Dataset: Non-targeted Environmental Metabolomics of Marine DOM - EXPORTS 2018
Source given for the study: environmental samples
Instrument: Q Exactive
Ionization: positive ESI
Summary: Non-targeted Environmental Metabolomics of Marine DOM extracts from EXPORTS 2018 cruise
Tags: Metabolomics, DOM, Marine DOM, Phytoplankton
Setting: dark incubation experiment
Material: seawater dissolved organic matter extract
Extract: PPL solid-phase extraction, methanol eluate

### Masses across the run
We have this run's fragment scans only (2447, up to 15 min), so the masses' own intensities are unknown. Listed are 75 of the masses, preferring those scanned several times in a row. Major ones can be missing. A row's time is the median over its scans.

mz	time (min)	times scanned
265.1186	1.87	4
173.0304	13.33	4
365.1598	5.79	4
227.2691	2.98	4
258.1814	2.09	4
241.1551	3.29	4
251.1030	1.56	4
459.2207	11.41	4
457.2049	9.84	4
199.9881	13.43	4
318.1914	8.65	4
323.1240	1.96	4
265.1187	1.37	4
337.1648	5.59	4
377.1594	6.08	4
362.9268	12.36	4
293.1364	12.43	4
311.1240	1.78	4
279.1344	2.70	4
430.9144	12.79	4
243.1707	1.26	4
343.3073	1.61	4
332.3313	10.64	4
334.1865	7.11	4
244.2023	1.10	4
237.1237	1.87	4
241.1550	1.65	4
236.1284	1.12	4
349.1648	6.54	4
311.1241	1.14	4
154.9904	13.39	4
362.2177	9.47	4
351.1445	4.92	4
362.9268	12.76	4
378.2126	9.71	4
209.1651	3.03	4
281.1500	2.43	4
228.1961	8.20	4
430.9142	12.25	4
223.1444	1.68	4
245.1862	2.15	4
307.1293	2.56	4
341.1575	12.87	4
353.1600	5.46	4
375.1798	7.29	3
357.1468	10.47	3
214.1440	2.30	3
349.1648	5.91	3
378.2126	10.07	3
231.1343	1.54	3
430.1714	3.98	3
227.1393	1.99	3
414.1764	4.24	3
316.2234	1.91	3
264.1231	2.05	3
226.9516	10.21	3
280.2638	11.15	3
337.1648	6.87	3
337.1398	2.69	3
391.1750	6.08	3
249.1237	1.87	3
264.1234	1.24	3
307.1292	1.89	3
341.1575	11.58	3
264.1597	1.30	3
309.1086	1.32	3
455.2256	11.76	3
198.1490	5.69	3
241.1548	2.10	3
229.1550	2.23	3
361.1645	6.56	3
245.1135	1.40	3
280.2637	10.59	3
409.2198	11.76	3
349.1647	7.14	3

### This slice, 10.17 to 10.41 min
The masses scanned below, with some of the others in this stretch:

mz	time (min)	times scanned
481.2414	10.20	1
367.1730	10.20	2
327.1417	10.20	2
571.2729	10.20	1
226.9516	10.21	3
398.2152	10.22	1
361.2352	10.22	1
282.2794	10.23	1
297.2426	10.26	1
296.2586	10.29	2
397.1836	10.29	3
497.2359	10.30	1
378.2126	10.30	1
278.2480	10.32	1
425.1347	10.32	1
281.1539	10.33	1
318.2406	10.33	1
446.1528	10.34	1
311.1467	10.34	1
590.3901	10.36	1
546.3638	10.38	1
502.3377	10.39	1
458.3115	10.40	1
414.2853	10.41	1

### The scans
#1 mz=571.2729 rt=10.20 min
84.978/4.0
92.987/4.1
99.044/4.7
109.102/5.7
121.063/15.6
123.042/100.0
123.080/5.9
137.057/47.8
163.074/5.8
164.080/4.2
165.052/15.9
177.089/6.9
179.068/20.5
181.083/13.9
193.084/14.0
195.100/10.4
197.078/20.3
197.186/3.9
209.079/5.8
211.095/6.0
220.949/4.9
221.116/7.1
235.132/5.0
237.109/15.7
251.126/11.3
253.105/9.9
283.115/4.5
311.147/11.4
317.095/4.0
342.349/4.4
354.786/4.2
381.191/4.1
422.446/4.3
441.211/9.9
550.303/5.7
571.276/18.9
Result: C26H44NaO12+; most likely C26H44O12 as [M+Na]+. No structure assigned.
Annotated peaks: 99.044: C5H7O2+; 109.102: C8H13+; 121.063: C6H10NaO+; 123.042: C5H8NaO2+; 137.057: C6H10NaO2+; 163.074: C8H12NaO2+; 165.052: C7H10NaO3+; 177.089: C9H14NaO2+; 179.068: C8H12NaO3+; 181.083: C8H14NaO3+; 193.084: C9H14NaO3+; 195.100: C9H16NaO3+; 197.078: C8H14NaO4+; 209.079: C9H14NaO4+; 211.095: C9H16NaO4+; 221.116: C11H18NaO3+; 237.109: C11H18NaO4+; 251.126: C12H20NaO4+; 253.105: C11H18NaO5+; 283.115: C12H20NaO6+; 311.147: C14H24NaO6+; 381.191: C20H29O7+; 441.211: C20H34NaO9+ (C6H10O3 lost); 571.276: C26H44NaO12+ precursor

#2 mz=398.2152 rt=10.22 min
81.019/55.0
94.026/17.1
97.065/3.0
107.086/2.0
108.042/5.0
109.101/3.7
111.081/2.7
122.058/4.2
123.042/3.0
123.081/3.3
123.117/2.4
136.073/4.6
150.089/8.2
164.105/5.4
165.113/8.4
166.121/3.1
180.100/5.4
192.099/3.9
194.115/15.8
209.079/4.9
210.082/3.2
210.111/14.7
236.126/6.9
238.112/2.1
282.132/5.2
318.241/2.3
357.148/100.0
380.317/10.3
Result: Best ion formula, uncertain: C18H33NNaO7+. This ion alone may not settle the call. Some main peaks are unassigned, so the spectrum may be mixed.

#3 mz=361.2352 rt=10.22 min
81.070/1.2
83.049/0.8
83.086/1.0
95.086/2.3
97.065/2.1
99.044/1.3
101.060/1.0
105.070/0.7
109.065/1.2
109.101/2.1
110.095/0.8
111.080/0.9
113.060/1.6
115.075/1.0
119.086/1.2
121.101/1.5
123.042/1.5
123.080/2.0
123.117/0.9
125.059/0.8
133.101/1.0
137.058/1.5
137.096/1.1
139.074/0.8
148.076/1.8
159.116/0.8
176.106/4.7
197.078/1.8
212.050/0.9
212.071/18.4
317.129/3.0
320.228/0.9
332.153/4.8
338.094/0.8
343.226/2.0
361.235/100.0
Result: Best ion formula, uncertain: C20H34NaO4+. A better scan would help confirm this.

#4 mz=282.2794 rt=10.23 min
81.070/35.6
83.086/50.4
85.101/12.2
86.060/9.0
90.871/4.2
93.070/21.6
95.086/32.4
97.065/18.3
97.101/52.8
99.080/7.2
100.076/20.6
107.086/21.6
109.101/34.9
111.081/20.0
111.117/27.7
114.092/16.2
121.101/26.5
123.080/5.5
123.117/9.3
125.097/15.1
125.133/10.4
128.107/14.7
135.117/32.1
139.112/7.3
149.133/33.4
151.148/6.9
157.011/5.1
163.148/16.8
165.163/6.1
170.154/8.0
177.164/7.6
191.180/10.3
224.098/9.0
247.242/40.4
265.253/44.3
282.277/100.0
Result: FA 18:1 amide, C18H35NO, [M+H]+ (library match). (fatty acid amide).
Annotated peaks: 81.070: C6H9+; 83.086: C6H11+ (C12H25NO lost); 85.101: C6H13+ (C12H23NO lost); 86.060: C4H8NO+ (C14H28 lost); 93.070: C7H9+; 95.086: C7H11+ (C11H25NO lost); 97.065: C6H9O+ (C12H27N lost); 97.101: C7H13+ (C11H23NO lost); 100.076: C5H10NO+ (C13H26 lost); 107.086: C8H11+; 109.101: C8H13+ (C10H23NO lost); 111.081: C7H11O+ (C11H25N lost); 111.117: C8H15+ (C10H21NO lost); 114.092: C6H12NO+ (C12H24 lost); 121.101: C9H13+; 123.117: C9H15+ (C9H21NO lost); 125.097: C8H13O+ (C10H23N lost); 125.133: C9H17+ (C9H19NO lost); 128.107: C7H14NO+ (C11H22 lost); 135.117: C10H15+; 139.112: C9H15O+ (C9H21N lost); 149.133: C11H17+; 151.148: C11H19+ (C7H17NO lost); 165.163: C12H21+ (C6H15NO lost); 170.154: C10H20NO+ (C8H16 lost); 247.242: C18H31+ (H2O + NH3 lost); 265.253: C18H33O+ (NH3 lost); 282.277: C18H36NO+ precursor

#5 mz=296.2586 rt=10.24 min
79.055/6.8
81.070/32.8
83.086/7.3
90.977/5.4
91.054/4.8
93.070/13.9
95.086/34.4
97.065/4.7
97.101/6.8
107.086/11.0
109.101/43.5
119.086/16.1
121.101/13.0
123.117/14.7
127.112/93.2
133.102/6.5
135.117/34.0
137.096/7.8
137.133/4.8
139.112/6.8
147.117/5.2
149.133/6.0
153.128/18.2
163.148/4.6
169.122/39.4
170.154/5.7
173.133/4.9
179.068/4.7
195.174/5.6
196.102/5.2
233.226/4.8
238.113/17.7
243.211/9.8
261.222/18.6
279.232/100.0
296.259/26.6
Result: Composition C18H34NO2+; not identified further.
Annotated peaks: 79.055: C6H7+; 81.070: C6H9+; 83.086: C6H11+; 91.054: C7H7+; 93.070: C7H9+; 95.086: C7H11+; 97.065: C6H9O+ (C12H25NO lost); 97.101: C7H13+ (C11H21NO2 lost); 107.086: C8H11+ (C10H23NO2 lost); 109.101: C8H13+ (C10H21NO2 lost); 119.086: C9H11+; 121.101: C9H13+ (C9H21NO2 lost); 123.117: C9H15+ (C9H19NO2 lost); 127.112: C8H15O+ (C10H19NO lost); 133.102: C10H13+; 135.117: C10H15+ (C8H19NO2 lost); 137.096: C9H13O+ (C9H21NO lost); 137.133: C10H17+ (C8H17NO2 lost); 139.112: C9H15O+ (C9H19NO lost); 147.117: C11H15+; 149.133: C11H17+ (C7H17NO2 lost); 153.128: C10H17O+ (C8H17NO lost); 163.148: C12H19+ (C6H15NO2 lost); 169.122: C10H17O2+ (C8H17N lost); 170.154: C10H20NO+ (C8H14O lost); 195.174: C13H23O+ (C5H11NO lost); 233.226: C17H29+ (CH5NO2 lost); 243.211: C18H27+ (2 H2O + NH3 lost); 261.222: C18H29O+ (H2O + NH3 lost); 279.232: C18H31O2+ (NH3 lost); 296.259: C18H34NO2+ precursor

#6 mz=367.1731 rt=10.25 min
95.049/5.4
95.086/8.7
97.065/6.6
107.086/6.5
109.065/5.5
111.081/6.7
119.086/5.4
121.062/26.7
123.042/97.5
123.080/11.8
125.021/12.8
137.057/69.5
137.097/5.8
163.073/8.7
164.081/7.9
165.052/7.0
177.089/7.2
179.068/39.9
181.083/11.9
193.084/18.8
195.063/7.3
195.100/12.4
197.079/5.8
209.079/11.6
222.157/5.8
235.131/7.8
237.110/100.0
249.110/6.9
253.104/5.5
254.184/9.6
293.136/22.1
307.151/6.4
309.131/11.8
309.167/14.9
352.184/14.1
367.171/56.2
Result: Best ion formula, uncertain: C17H28NaO7+.
Annotated peaks: 95.049: C6H7O+; 95.086: C7H11+; 97.065: C6H9O+; 107.086: C8H11+; 109.065: C7H9O+; 111.081: C7H11O+; 119.086: C9H11+; 121.062: C6H10NaO+; 123.042: C5H8NaO2+; 125.021: C4H6NaO3+; 137.057: C6H10NaO2+; 137.097: C9H13O+; 163.073: C8H12NaO2+; 165.052: C7H10NaO3+; 177.089: C9H14NaO2+ (C8H14O5 lost); 179.068: C8H12NaO3+ (C9H16O4 lost); 181.083: C8H14NaO3+ (C9H14O4 lost); 193.084: C9H14NaO3+ (C8H14O4 lost); 195.063: C8H12NaO4+ (C9H16O3 lost); 195.100: C9H16NaO3+ (C8H12O4 lost); 197.079: C8H14NaO4+ (C9H14O3 lost); 209.079: C9H14NaO4+ (C8H14O3 lost); 235.131: C12H20NaO3+ (C5H8O4 lost); 237.110: C11H18NaO4+ (C6H10O3 lost); 249.110: C12H18NaO4+ (C5H10O3 lost); 293.136: C14H22NaO5+ (C3H6O2 lost); 309.131: C14H22NaO6+ (C3H6O lost); 309.167: C15H26NaO5+ (C2H2O2 lost); 367.171: C17H28NaO7+ precursor

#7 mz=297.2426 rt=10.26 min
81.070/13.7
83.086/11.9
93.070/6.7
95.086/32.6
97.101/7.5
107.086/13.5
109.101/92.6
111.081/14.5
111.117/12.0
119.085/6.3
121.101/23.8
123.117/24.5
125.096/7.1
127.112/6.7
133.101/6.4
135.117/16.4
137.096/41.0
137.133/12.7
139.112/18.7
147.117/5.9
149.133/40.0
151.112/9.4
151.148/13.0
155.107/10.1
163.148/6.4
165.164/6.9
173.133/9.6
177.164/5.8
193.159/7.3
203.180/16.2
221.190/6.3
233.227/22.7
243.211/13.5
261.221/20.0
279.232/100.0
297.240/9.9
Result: C18H33O3+; most likely C18H32O3 as [M+H]+. No structure assigned.
Annotated peaks: 81.070: C6H9+; 83.086: C6H11+; 93.070: C7H9+; 95.086: C7H11+; 97.101: C7H13+; 107.086: C8H11+ (C10H22O3 lost); 109.101: C8H13+ (C10H20O3 lost); 111.081: C7H11O+ (C11H22O2 lost); 111.117: C8H15+ (C10H18O3 lost); 119.085: C9H11+; 121.101: C9H13+ (C9H20O3 lost); 123.117: C9H15+ (C9H18O3 lost); 125.096: C8H13O+ (C10H20O2 lost); 127.112: C8H15O+ (C10H18O2 lost); 133.101: C10H13+; 135.117: C10H15+ (C8H18O3 lost); 137.096: C9H13O+ (C9H20O2 lost); 137.133: C10H17+ (C8H16O3 lost); 139.112: C9H15O+ (C9H18O2 lost); 147.117: C11H15+; 149.133: C11H17+ (C7H16O3 lost); 151.112: C10H15O+ (C8H18O2 lost); 151.148: C11H19+ (C7H14O3 lost); 155.107: C9H15O2+ (C9H18O lost); 163.148: C12H19+ (C6H14O3 lost); 165.164: C12H21+ (C6H12O3 lost); 177.164: C13H21+ (C5H12O3 lost); 193.159: C13H21O+ (C5H12O2 lost); 203.180: C15H23+; 221.190: C15H25O+ (C3H8O2 lost); 233.227: C17H29+ (CH2O2 + H2O lost); 243.211: C18H27+ (3 H2O lost); 261.221: C18H29O+ (2 H2O lost); 279.232: C18H31O2+ (H2O lost); 297.240: C18H33O3+ precursor

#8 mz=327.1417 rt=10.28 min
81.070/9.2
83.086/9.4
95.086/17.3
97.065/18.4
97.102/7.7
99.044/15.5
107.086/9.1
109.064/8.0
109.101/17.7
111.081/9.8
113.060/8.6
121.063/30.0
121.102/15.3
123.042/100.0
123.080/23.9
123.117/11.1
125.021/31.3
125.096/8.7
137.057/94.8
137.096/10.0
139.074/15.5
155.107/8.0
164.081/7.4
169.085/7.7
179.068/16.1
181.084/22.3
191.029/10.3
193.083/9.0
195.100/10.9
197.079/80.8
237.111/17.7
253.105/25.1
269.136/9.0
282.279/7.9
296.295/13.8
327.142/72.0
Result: Best ion formula, uncertain: C14H24NaO7+.
Annotated peaks: 81.070: C6H9+; 83.086: C6H11+; 95.086: C7H11+; 97.065: C6H9O+; 97.102: C7H13+; 99.044: C5H7O2+; 107.086: C8H11+; 109.064: C7H9O+; 109.101: C8H13+; 111.081: C7H11O+; 113.060: C6H9O2+; 121.063: C6H10NaO+; 121.102: C9H13+; 123.042: C5H8NaO2+; 123.117: C9H15+; 125.021: C4H6NaO3+; 125.096: C8H13O+; 137.057: C6H10NaO2+ (C8H14O5 lost); 137.096: C9H13O+ (C5H11NaO6 lost); 139.074: C6H12NaO2+ (C8H12O5 lost); 155.107: C9H15O2+ (C5H9NaO5 lost); 169.085: C9H13O3+ (C5H11NaO4 lost); 179.068: C8H12NaO3+ (C6H12O4 lost); 181.084: C8H14NaO3+ (C6H10O4 lost); 193.083: C9H14NaO3+ (C5H10O4 lost); 195.100: C9H16NaO3+ (C5H8O4 lost); 197.079: C8H14NaO4+ (C6H10O3 lost); 237.111: C11H18NaO4+ (C3H6O3 lost); 253.105: C11H18NaO5+ (C3H6O2 lost); 269.136: C12H22NaO5+ (C2H2O2 lost); 327.142: C14H24NaO7+ precursor

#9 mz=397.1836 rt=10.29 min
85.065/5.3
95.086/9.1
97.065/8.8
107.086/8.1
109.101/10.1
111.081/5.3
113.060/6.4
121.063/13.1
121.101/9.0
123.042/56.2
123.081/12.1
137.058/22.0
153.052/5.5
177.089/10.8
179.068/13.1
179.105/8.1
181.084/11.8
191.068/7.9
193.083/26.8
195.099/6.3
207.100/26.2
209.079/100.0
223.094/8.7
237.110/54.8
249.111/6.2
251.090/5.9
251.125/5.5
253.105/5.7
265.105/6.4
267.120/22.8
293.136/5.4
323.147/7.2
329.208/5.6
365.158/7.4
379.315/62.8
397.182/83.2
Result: C18H30NaO8+; most likely C18H30O8 as [M+Na]+. No structure assigned.
Annotated peaks: 85.065: C5H9O+; 95.086: C7H11+; 97.065: C6H9O+; 107.086: C8H11+; 109.101: C8H13+; 111.081: C7H11O+; 113.060: C6H9O2+; 121.063: C6H10NaO+; 121.101: C9H13+; 123.042: C5H8NaO2+; 137.058: C6H10NaO2+; 153.052: C6H10NaO3+; 177.089: C9H14NaO2+; 179.068: C8H12NaO3+; 179.105: C9H16NaO2+; 181.084: C8H14NaO3+; 191.068: C9H12NaO3+; 193.083: C9H14NaO3+; 195.099: C9H16NaO3+; 207.100: C10H16NaO3+ (C8H14O5 lost); 209.079: C9H14NaO4+ (C9H16O4 lost); 223.094: C10H16NaO4+ (C8H14O4 lost); 237.110: C11H18NaO4+ (C7H12O4 lost); 251.090: C11H16NaO5+ (C7H14O3 lost); 253.105: C11H18NaO5+ (C7H12O3 lost); 265.105: C12H18NaO5+ (C6H12O3 lost); 293.136: C14H22NaO5+ (C4H8O3 lost); 323.147: C15H24NaO6+ (C3H6O2 lost); 365.158: C17H26NaO7+ (CH4O lost); 397.182: C18H30NaO8+ precursor

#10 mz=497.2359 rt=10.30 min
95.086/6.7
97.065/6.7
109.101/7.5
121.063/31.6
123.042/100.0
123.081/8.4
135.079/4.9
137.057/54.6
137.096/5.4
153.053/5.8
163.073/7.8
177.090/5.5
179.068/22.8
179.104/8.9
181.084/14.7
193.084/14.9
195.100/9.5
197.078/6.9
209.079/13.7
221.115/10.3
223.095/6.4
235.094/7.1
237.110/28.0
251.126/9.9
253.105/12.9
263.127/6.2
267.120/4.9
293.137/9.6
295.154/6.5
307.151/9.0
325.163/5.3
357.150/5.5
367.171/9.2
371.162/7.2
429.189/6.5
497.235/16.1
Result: C23H38NaO10+; most likely C23H38O10 as [M+Na]+. No structure assigned.
Annotated peaks: 95.086: C7H11+; 97.065: C6H9O+; 109.101: C8H13+; 121.063: C6H10NaO+; 123.042: C5H8NaO2+; 135.079: C7H12NaO+; 137.057: C6H10NaO2+; 137.096: C9H13O+; 153.053: C6H10NaO3+; 163.073: C8H12NaO2+; 177.090: C9H14NaO2+; 179.068: C8H12NaO3+; 179.104: C9H16NaO2+; 181.084: C8H14NaO3+; 193.084: C9H14NaO3+; 195.100: C9H16NaO3+; 197.078: C8H14NaO4+; 209.079: C9H14NaO4+; 221.115: C11H18NaO3+; 223.095: C10H16NaO4+; 235.094: C11H16NaO4+; 237.110: C11H18NaO4+; 251.126: C12H20NaO4+; 253.105: C11H18NaO5+; 263.127: C15H19O4+; 267.120: C12H20NaO5+; 293.137: C14H22NaO5+; 295.154: C16H23O5+; 307.151: C15H24NaO5+ (C8H14O5 lost); 325.163: C15H26NaO6+ (C8H12O4 lost); 497.235: C23H38NaO10+ precursor

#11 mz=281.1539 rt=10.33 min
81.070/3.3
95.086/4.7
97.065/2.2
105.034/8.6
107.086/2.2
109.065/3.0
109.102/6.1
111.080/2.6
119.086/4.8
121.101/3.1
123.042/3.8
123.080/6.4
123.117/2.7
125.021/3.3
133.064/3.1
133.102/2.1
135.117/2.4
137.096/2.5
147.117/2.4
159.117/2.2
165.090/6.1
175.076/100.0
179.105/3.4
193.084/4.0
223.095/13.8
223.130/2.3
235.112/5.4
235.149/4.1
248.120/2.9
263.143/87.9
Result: C19H21O2+; most likely C19H20O2 as [M+H]+. No structure assigned.
Annotated peaks: 95.086: C7H11+ (C12H10O2 lost); 105.034: C7H5O+ (C12H16O lost); 109.102: C8H13+ (C11H8O2 lost); 119.086: C9H11+ (C10H10O2 lost); 175.076: C11H11O2+ (C8H10 lost); 235.112: C17H15O+ (C2H6O lost); 235.149: C18H19+ (CH2O2 lost); 263.143: C19H19O+ (H2O lost)

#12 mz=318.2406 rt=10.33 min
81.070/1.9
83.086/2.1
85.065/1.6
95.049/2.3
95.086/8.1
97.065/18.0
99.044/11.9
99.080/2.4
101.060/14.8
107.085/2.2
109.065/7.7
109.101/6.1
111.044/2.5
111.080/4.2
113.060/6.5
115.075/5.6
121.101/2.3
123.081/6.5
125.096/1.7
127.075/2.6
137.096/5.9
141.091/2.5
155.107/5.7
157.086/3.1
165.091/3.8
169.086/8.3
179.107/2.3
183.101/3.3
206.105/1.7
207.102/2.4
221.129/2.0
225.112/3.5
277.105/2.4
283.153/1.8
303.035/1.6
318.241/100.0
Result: Composition C18H33NNaO2+; not identified further. This ion alone may not settle the call.
Annotated peaks: 81.070: C6H9+; 83.086: C6H11+; 85.065: C5H9O+; 95.049: C6H7O+; 95.086: C7H11+; 97.065: C6H9O+; 99.044: C5H7O2+; 99.080: C6H11O+; 101.060: C5H9O2+; 107.085: C8H11+; 109.065: C7H9O+; 109.101: C8H13+; 111.044: C6H7O2+; 111.080: C7H11O+; 113.060: C6H9O2+; 115.075: C6H11O2+; 121.101: C9H13+ (C9H20NNaO2 lost); 125.096: C8H13O+ (C10H20NNaO lost); 127.075: C7H11O2+ (C11H22NNa lost); 137.096: C9H13O+ (C9H20NNaO lost); 141.091: C8H13O2+ (C10H20NNa lost); 155.107: C9H15O2+ (C9H18NNa lost); 165.091: C10H13O2+; 179.107: C11H15O2+; 318.241: C18H33NNaO2+ precursor

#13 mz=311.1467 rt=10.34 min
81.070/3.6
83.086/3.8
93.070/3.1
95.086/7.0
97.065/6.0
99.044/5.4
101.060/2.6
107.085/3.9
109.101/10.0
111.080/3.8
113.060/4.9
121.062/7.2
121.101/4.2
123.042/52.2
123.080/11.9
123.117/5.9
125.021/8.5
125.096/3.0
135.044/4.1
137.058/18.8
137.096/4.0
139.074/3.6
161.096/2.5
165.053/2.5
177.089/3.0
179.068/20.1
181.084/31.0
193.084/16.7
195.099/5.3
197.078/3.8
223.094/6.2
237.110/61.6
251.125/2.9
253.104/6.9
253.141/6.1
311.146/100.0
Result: C14H24NaO6+; most likely C14H24O6 as [M+Na]+. No structure assigned.
Annotated peaks: 81.070: C6H9+; 83.086: C6H11+; 93.070: C7H9+; 95.086: C7H11+; 97.065: C6H9O+; 99.044: C5H7O2+; 101.060: C5H9O2+; 107.085: C8H11+; 109.101: C8H13+; 111.080: C7H11O+; 113.060: C6H9O2+ (C8H15NaO4 lost); 121.062: C6H10NaO+ (C8H14O5 lost); 121.101: C9H13+ (C5H11NaO6 lost); 123.042: C5H8NaO2+ (C9H16O4 lost); 123.117: C9H15+ (C5H9NaO6 lost); 125.021: C4H6NaO3+ (C10H18O3 lost); 125.096: C8H13O+ (C6H11NaO5 lost); 135.044: C8H7O2+; 137.058: C6H10NaO2+ (C8H14O4 lost); 137.096: C9H13O+ (C5H11NaO5 lost); 161.096: C11H13O+; 165.053: C7H10NaO3+ (C7H14O3 lost); 177.089: C9H14NaO2+ (C5H10O4 lost); 179.068: C8H12NaO3+ (C6H12O3 lost); 181.084: C8H14NaO3+ (C6H10O3 lost); 193.084: C9H14NaO3+ (C5H10O3 lost); 195.099: C9H16NaO3+ (C5H8O3 lost); 197.078: C8H14NaO4+ (C6H10O2 lost); 223.094: C10H16NaO4+ (C4H8O2 lost); 237.110: C11H18NaO4+ (C3H6O2 lost); 251.125: C12H20NaO4+ (C2H4O2 lost); 253.104: C11H18NaO5+ (C3H6O lost); 253.141: C12H22NaO4+ (C2H2O2 lost); 311.146: C14H24NaO6+ precursor

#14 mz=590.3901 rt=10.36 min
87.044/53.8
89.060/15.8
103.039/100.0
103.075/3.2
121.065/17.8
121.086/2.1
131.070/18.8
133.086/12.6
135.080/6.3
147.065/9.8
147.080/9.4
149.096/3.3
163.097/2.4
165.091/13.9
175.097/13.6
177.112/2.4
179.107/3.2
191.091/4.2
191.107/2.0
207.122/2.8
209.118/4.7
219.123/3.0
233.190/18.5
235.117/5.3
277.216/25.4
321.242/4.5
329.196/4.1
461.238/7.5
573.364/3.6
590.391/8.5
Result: C30H56NO10+; most likely C30H52O10 as [M+NH4]+. No structure assigned. Likely class: Benzene and substituted derivatives.
Annotated peaks: 87.044: C4H7O2+; 89.060: C4H9O2+; 103.039: C4H7O3+; 121.065: C8H9O+; 131.070: C6H11O3+; 133.086: C6H13O3+; 135.080: C9H11O+; 147.065: C6H11O4+; 147.080: C10H11O+; 165.091: C10H13O2+; 175.097: C8H15O4+; 191.091: C8H15O5+; 209.118: C12H17O3+; 233.190: C16H25O+; 277.216: C18H29O2+; 321.242: C20H33O3+; 329.196: C17H29O6+; 461.238: C22H37O10+ (C8H19N lost); 590.391: C30H56NO10+ precursor
Candidates for C30H52O10 [M+NH4]+, with the chance of each: CC(C)(C)CC(C)(C)c1ccc(OCCOCCOCCOCCOCCOCCOCCOCC(=O)O)cc1 (in silico) (0.18); CCCCCCCCc1ccc(OCCOCCOCCOCCOCCOCCOCCOCC(=O)O)cc1 (0.07); other (0.75)

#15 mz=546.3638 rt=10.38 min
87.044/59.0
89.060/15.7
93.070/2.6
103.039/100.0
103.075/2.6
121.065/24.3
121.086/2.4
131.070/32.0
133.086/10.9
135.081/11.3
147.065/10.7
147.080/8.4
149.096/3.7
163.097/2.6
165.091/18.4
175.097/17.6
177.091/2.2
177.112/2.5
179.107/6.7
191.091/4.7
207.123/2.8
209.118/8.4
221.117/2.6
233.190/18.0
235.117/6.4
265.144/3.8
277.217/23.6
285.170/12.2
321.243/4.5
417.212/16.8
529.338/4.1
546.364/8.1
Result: C28H52NO9+; most likely C28H48O9 as [M+NH4]+. No structure assigned. Likely class: Benzene and substituted derivatives.
Annotated peaks: 87.044: C4H7O2+; 89.060: C4H9O2+; 103.039: C4H7O3+; 121.065: C8H9O+; 131.070: C6H11O3+; 133.086: C6H13O3+; 135.081: C9H11O+; 147.065: C6H11O4+; 147.080: C10H11O+; 165.091: C10H13O2+; 175.097: C8H15O4+; 179.107: C11H15O2+; 191.091: C8H15O5+; 209.118: C12H17O3+; 233.190: C16H25O+; 277.217: C18H29O2+; 285.170: C15H25O5+; 321.243: C20H33O3+; 417.212: C20H33O9+ (C8H19N lost); 529.338: C28H49O9+ (NH3 lost); 546.364: C28H52NO9+ precursor
Candidates for C28H48O9 [M+NH4]+, with the chance of each: CC(C)(C)CC(C)(C)c1ccc(OCCOCCOCCOCCOCCOCCOCC(=O)O)cc1 (in silico) (0.22); CCCCCCCCc1ccc(OCCOCCOCCOCCOCCOCCOCC(=O)O)cc1 (0.06); other (0.72)

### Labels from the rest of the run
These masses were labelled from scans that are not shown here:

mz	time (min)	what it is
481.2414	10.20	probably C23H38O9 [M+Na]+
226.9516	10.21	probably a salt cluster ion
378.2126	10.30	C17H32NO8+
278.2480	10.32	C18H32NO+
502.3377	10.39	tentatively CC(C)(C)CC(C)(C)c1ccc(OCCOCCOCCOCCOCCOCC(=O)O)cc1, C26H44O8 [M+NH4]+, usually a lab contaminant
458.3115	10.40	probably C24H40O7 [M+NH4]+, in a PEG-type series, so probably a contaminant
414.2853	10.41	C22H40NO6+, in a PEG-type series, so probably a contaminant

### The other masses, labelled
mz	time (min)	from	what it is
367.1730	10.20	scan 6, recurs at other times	tentatively C17H28NaO7+ (perhaps background, or a peak's tail)
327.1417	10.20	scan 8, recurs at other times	tentatively C14H24NaO7+ (perhaps background, or a peak's tail)
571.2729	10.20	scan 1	probably C26H44O12 [M+Na]+
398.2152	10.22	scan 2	tentatively C18H33NNaO7+ (the spectrum may be mixed)
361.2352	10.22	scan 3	tentatively C20H34NaO4+
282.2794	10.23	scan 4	putatively FA 18:1 amide, C18H35NO [M+H]+, usually a lab contaminant
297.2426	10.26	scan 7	probably C18H32O3 [M+H]+
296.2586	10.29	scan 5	C18H34NO2+
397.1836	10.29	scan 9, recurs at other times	probably C18H30O8 [M+Na]+ (perhaps background, or a peak's tail)
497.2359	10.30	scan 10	probably C23H38O10 [M+Na]+
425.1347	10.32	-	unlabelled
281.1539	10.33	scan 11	probably C19H20O2 [M+H]+
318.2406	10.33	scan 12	probably C18H33NNaO2+
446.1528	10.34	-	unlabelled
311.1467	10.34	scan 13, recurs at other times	probably C14H24O6 [M+Na]+ (perhaps background, or a peak's tail)
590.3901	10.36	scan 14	probably C30H52O10 [M+NH4]+, in a PEG-type series, so probably a contaminant
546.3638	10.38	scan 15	probably C28H48O9 [M+NH4]+, in a PEG-type series, so probably a contaminant